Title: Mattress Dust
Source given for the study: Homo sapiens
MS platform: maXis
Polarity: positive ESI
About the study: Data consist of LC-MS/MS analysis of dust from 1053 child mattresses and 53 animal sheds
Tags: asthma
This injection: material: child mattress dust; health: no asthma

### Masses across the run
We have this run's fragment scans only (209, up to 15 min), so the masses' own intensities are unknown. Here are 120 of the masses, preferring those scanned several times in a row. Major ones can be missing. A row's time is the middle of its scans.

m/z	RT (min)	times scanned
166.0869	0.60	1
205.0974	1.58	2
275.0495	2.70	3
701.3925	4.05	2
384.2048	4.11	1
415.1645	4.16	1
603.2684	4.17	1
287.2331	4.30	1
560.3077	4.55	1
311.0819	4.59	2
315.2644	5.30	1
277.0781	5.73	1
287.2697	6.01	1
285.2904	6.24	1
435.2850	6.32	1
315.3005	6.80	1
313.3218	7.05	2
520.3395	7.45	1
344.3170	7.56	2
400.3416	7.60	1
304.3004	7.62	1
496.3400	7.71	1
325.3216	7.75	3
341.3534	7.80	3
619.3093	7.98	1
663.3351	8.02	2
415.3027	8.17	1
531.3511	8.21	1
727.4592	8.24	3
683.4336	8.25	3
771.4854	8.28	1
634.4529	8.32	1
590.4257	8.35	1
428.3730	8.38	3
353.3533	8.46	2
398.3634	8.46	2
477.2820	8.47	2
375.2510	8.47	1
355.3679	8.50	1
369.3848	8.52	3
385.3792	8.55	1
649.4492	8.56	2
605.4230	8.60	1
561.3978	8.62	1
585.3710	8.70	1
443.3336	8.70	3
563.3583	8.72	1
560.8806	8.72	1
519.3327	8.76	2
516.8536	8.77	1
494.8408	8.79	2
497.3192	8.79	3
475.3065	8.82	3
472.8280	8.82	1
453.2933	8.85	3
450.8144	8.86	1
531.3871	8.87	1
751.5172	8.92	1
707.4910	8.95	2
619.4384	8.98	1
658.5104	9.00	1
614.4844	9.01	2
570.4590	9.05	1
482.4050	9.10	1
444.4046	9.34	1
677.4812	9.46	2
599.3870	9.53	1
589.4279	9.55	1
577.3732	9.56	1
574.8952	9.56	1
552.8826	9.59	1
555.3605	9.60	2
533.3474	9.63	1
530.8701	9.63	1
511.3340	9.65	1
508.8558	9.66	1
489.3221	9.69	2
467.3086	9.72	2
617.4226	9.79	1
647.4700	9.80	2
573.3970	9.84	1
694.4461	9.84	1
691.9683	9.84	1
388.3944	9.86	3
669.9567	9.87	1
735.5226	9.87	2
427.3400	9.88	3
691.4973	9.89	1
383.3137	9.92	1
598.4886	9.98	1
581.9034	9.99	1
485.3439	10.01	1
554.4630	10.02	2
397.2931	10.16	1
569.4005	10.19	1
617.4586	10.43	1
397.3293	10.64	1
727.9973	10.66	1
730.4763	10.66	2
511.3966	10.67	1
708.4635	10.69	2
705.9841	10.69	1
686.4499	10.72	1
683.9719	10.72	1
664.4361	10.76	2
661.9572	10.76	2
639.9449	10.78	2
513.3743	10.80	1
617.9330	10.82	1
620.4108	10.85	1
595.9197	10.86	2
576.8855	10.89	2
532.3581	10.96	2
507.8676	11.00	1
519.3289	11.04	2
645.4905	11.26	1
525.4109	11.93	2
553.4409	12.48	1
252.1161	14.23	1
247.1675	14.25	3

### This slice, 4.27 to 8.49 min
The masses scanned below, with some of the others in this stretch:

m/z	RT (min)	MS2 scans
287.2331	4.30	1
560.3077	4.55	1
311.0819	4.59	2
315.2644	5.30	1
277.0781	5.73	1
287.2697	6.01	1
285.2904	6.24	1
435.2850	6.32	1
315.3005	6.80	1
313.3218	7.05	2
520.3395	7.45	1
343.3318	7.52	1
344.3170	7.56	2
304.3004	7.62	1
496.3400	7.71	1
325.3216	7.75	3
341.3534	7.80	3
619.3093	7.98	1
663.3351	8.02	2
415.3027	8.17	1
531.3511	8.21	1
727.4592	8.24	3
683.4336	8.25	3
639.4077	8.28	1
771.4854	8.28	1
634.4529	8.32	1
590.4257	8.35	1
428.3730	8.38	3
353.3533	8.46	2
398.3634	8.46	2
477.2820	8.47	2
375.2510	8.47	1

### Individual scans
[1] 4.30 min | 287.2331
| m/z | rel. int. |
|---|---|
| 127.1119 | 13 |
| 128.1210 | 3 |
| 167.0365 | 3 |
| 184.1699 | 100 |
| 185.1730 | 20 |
[M+H]+ of C15H30N2O3, probably carboxymethyl-dimethyl-[3-(octanoylamino)propyl]azanium, CCCCCCCC(=O)NCCC[N+](C)(C)CC(=O)[O-].
Ranked candidates for C15H30N2O3 [M+H]+: carboxymethyl-dimethyl-[3-(octanoylamino)propyl]azanium, CCCCCCCC(=O)NCCC[N+](C)(C)CC(=O)[O-], p=82% | other, p=18%
Annotated peaks: 184.1699: C11H22NO+ from *CCCNC(=O)CCCCCCC | 127.1119: C8H15O+ from *C(=O)CCCCCCC

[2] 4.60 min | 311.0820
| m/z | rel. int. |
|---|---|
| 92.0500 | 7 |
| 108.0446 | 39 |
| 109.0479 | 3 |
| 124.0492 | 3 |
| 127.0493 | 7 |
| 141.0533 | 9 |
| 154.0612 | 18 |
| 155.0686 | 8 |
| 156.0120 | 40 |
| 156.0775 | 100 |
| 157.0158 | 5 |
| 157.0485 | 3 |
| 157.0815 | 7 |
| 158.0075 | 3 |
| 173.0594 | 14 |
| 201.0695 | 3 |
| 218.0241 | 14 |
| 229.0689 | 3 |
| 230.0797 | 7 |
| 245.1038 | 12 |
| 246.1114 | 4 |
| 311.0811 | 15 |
[M+H]+ of C12H14N4O4S, probably Sulfadimethoxine, COc1cc(NS(=O)(=O)c2ccc(N)cc2)nc(OC)n1. Likely class: Benzene and substituted derivatives.
Ranked candidates for C12H14N4O4S [M+H]+: Sulfadimethoxine, COc1cc(NS(=O)(=O)c2ccc(N)cc2)nc(OC)n1, p=79% | sulphamoprine, COc1cc(OC)nc(NS(=O)(=O)c2ccc(N)cc2)n1, p=9% | Sulfadoxine, COc1ncnc(NS(=O)(=O)c2ccc(N)cc2)c1OC, p=5% | other, p=7%
Annotated peaks: 311.0811: C12H15N4O4S+ precursor | 245.1038: C12H13N4O2+ (H2O2S lost) | 218.0241: C6H8N3O4S+ from *S(=O)(=O)Nc1cc(OC)nc(OC)n1 | 156.0775: C6H10N3O2+ from *Nc1cc(OC)nc(OC)n1 | 156.0120: C6H6NO2S+ from *S(=O)(=O)c1ccc(N)cc1 | 154.0612: C6H8N3O2+ from *Nc1cc(OC)nc(OC)n1 | 127.0493: C5H7N2O2+ | 108.0446: C6H6NO+ | 92.0500: C6H6N+ from *c1ccc(N)cc1

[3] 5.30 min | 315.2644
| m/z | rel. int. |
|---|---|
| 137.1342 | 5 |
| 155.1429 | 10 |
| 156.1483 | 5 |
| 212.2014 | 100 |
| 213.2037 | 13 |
Tentatively 2-[3-(decanoylamino)propyl-dimethylazaniumyl]acetate, CCCCCCCCCC(=O)NCCC[N+](C)(C)CC(=O)[O-] (C17H34N2O3, [M+H]+).
Ranked candidates for C17H34N2O3 [M+H]+: 2-[3-(decanoylamino)propyl-dimethylazaniumyl]acetate, CCCCCCCCCC(=O)NCCC[N+](C)(C)CC(=O)[O-], p=54% | other, p=46%
Annotated peaks: 212.2014: C13H26NO+ | 155.1429: C10H19O+ | 137.1342: C10H17+

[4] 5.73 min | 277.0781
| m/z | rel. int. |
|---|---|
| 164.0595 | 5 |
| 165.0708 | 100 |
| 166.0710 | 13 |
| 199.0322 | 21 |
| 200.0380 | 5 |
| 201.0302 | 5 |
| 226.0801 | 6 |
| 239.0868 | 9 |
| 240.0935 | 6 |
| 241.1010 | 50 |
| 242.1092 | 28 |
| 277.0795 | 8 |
[M+H-H2O]+ of C19H15ClO, probably (2-Chlorophenyl)diphenylmethanol, OC(c1ccccc1)(c1ccccc1)c1ccccc1Cl. Likely class: Triphenyl compounds.
Ranked candidates for C19H15ClO [M+H-H2O]+: (2-Chlorophenyl)diphenylmethanol, OC(c1ccccc1)(c1ccccc1)c1ccccc1Cl, p=76% | other, p=24%
Annotated peaks: 277.0795: C19H14Cl+ precursor | 241.1010: C19H13+ (HCl lost) | 199.0322: C13H8Cl+ (C6H6 lost) | 165.0708: C13H9+

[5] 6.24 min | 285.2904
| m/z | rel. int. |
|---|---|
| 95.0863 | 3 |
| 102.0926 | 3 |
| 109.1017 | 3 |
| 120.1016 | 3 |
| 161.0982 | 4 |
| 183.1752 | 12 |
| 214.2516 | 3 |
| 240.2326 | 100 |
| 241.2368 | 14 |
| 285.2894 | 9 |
Likely N-[3-(Dimethylamino)propyl]dodecanamide, CCCCCCCCCCCC(=O)NCCCN(C)C or a close isomer (C17H36N2O, [M+H]+). Likely class: Fatty Acyls.
Annotated peaks: 285.2894: C17H37N2O+ precursor | 240.2326: C15H30NO+ (C2H7N lost) | 183.1752: C12H23O+

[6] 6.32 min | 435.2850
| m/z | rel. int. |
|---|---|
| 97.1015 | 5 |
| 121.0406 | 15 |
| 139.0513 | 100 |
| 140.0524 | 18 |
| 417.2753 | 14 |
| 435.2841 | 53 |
Ion C24H39N2O5+, likely [M+H]+ of C24H38N2O5; structure open.
Ranked candidates for C24H38N2O5 [M+H]+: O=C(O)CCCCCCCCCCCCCCCCC(=O)Nc1ncccc1C(=O)O (in silico), p=11% | other, p=89%
Annotated peaks: 435.2841: C24H39N2O5+ precursor | 417.2753: C24H37N2O4+ (H2O lost) | 139.0513: C6H7N2O2+ | 121.0406: C6H5N2O+ | 97.1015: C7H13+

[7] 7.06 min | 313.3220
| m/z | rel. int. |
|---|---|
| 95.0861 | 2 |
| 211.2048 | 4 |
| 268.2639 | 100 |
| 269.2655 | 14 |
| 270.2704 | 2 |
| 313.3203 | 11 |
Likely N-[3-(dimethylamino)propyl]tetradecanamide, CCCCCCCCCCCCCC(=O)NCCCN(C)C or a close isomer (C19H40N2O, [M+H]+).
Annotated peaks: 313.3203: C19H41N2O+ precursor | 268.2639: C17H34NO+ (C2H7N lost)

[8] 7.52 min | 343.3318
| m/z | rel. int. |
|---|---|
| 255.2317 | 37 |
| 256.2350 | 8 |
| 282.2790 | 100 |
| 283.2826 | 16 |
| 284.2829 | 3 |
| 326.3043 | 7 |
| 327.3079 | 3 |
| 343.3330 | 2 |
Ion C20H43N2O2+, likely [M+H]+ of C20H42N2O2; structure open.
Annotated peaks: 343.3330: C20H43N2O2+ precursor | 326.3043: C20H40NO2+ (NH3 lost) | 282.2790: C18H36NO+ (C2H7NO lost) | 255.2317: C16H31O2+ (C4H12N2 lost)

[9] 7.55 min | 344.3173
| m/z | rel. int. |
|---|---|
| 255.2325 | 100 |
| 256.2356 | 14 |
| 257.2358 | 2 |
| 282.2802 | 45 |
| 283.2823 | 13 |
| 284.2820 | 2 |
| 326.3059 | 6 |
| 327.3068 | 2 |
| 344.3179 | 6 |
Ion formula probably C20H42NO3+.
Annotated peaks: 344.3179: C20H42NO3+ precursor | 326.3059: C20H40NO2+ (H2O lost) | 282.2802: C18H36NO+ (C2H6O2 lost) | 255.2325: C16H31O2+ (C4H11NO lost)

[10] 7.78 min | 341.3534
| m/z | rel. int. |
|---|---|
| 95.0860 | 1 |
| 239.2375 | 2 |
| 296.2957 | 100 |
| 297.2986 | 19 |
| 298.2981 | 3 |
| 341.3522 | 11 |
Likely N-[3-(dimethylamino)propyl]hexadecanamide, CCCCCCCCCCCCCCCC(=O)NCCCN(C)C or a close isomer (C21H44N2O, [M+H]+). Likely class: Fatty Acyls.
Annotated peaks: 341.3522: C21H45N2O+ precursor | 296.2957: C19H38NO+ (C2H7N lost)

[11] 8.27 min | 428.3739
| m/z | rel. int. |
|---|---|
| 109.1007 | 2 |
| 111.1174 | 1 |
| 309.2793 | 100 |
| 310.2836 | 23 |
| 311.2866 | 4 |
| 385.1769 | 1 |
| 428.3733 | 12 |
[M]+ of C25H50NO4; a weak lead is CCCCCCCCC=CCCCCCCCC(=O)OCC[N+](C)(CCO)CCO or something close to it.
Annotated peaks: 428.3733: C25H50NO4+ precursor | 309.2793: C20H37O2+

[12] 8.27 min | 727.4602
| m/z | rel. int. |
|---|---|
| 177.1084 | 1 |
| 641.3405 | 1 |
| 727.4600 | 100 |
Ion formula probably C37H68NaO12+. Another ion of the same compound would help confirm this.

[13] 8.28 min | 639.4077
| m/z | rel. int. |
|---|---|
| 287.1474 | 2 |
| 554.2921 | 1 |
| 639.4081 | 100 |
Likely Nonoxynol-9, CCCCCCCCCc1ccc(OCCOCCOCCOCCOCCOCCOCCOCCOCCO)cc1 or a close isomer (C33H60O10, [M+Na]+).
Ranked candidates for C33H60O10 [M+Na]+: Nonoxynol-9, CCCCCCCCCc1ccc(OCCOCCOCCOCCOCCOCCOCCOCCOCCO)cc1, p=29% | other, p=71%

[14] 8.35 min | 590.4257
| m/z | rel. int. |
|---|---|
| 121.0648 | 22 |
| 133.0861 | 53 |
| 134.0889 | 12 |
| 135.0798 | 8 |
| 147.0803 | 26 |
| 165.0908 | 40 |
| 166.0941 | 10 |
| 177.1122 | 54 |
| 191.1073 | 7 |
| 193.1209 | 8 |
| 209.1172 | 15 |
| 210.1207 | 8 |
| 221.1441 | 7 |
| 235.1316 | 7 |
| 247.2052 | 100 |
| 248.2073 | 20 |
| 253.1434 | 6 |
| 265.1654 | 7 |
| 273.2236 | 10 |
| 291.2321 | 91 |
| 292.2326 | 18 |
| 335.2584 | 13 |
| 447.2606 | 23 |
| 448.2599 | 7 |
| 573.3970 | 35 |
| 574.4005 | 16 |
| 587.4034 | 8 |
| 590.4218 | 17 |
[M+NH4]+ of C31H56O9; a weak lead is CCCCCCCCCc1ccc(OCCOCCOCCOCCOCCOCCOCCOCCO)cc1 or something close to it.
Ranked candidates for C31H56O9 [M+NH4]+: CCCCCCC(C)(C)c1ccc(OCCOCCOCCOCCOCCOCCOCCOCCO)cc1, p=19% | CCCCCCCCCc1ccc(OCCOCCOCCOCCOCCOCCOCCOCCO)cc1, p=19% | other, p=62%
Annotated peaks: 590.4218: C31H60NO9+ precursor | 573.3970: C31H57O9+ (NH3 lost) | 447.2606: C22H39O9+ | 291.2321: C19H31O2+ | 273.2236: C19H29O+ | 265.1654: C12H25O6+ | 253.1434: C14H21O4+ | 247.2052: C17H27O+ | 235.1316: C14H19O3+ | 209.1172: C12H17O3+ | 193.1209: C12H17O2+ | 191.1073: C12H15O2+ | 165.0908: C10H13O2+ | 147.0803: C10H11O+ | 135.0798: C9H11O+ | 121.0648: C8H9O+

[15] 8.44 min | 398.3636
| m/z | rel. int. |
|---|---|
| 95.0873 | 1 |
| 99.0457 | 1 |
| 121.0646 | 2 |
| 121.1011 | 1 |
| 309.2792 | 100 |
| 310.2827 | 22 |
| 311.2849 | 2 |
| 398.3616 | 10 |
[M]+ of C24H48NO3; a weak lead is CCCCCCCCC=CCCCCCCCC(=O)OCC[N+](C)(C)CCO or something close to it. Likely class: Fatty Acyls.
Annotated peaks: 398.3616: C24H48NO3+ precursor | 309.2792: C20H37O2+ (C4H11NO lost)

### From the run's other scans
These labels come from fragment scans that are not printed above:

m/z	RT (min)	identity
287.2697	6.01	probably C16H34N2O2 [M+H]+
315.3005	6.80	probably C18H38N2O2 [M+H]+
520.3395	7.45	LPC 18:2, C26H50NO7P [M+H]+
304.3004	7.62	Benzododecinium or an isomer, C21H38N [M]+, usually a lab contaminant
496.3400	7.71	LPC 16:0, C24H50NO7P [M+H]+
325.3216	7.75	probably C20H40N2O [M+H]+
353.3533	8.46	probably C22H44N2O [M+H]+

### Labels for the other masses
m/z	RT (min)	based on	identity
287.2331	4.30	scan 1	likely carboxymethyl-dimethyl-[3-(octanoylamino)propyl]azanium, C15H30N2O3 [M+H]+, usually a lab contaminant
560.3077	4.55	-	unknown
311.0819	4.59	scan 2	likely Sulfadimethoxine, C12H14N4O4S [M+H]+, often an added standard
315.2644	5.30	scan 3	tentatively 2-[3-(decanoylamino)propyl-dimethylazaniumyl]acetate, C17H34N2O3 [M+H]+, usually a lab contaminant
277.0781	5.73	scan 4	likely (2-Chlorophenyl)diphenylmethanol, C19H15ClO [M+H-H2O]+
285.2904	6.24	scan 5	likely N-[3-(Dimethylamino)propyl]dodecanamide or an isomer, C17H36N2O [M+H]+, usually a lab contaminant
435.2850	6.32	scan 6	probably C24H38N2O5 [M+H]+
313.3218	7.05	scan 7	likely N-[3-(dimethylamino)propyl]tetradecanamide or an isomer, C19H40N2O [M+H]+, usually a lab contaminant
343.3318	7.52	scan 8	probably C20H42N2O2 [M+H]+
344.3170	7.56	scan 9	tentatively C20H42NO3+
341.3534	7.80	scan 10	likely N-[3-(dimethylamino)propyl]hexadecanamide or an isomer, C21H44N2O [M+H]+, usually a lab contaminant
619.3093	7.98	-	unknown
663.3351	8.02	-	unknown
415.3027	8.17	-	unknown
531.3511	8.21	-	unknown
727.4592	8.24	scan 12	tentatively C37H68NaO12+
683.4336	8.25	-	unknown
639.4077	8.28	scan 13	likely Nonoxynol-9 or an isomer, C33H60O10 [M+Na]+, usually a lab contaminant
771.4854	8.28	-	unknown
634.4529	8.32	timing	probably [M+NH4]+ of the molecule that gives 639.4077 (likely Nonoxynol-9 or an isomer), usually a lab contaminant
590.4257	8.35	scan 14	tentatively CCCCCCCCCc1ccc(OCCOCCOCCOCCOCCOCCOCCOCCO)cc1 or an isomer, C31H56O9 [M+NH4]+, usually a lab contaminant
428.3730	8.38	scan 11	tentatively CCCCCCCCC=CCCCCCCCC(=O)OCC[N+](C)(CCO)CCO or an isomer, C25H50NO4 [M]+, usually a lab contaminant
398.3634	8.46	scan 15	tentatively CCCCCCCCC=CCCCCCCCC(=O)OCC[N+](C)(C)CCO or an isomer, C24H48NO3 [M]+, usually a lab contaminant
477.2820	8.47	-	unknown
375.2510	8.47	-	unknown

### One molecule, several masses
- At 8.28 min, 2 masses probably come from one molecule, likely Nonoxynol-9 or an isomer (C33H60O10), usually a lab contaminant: 639.4077 [M+Na]+ and 634.4529 [M+NH4]+.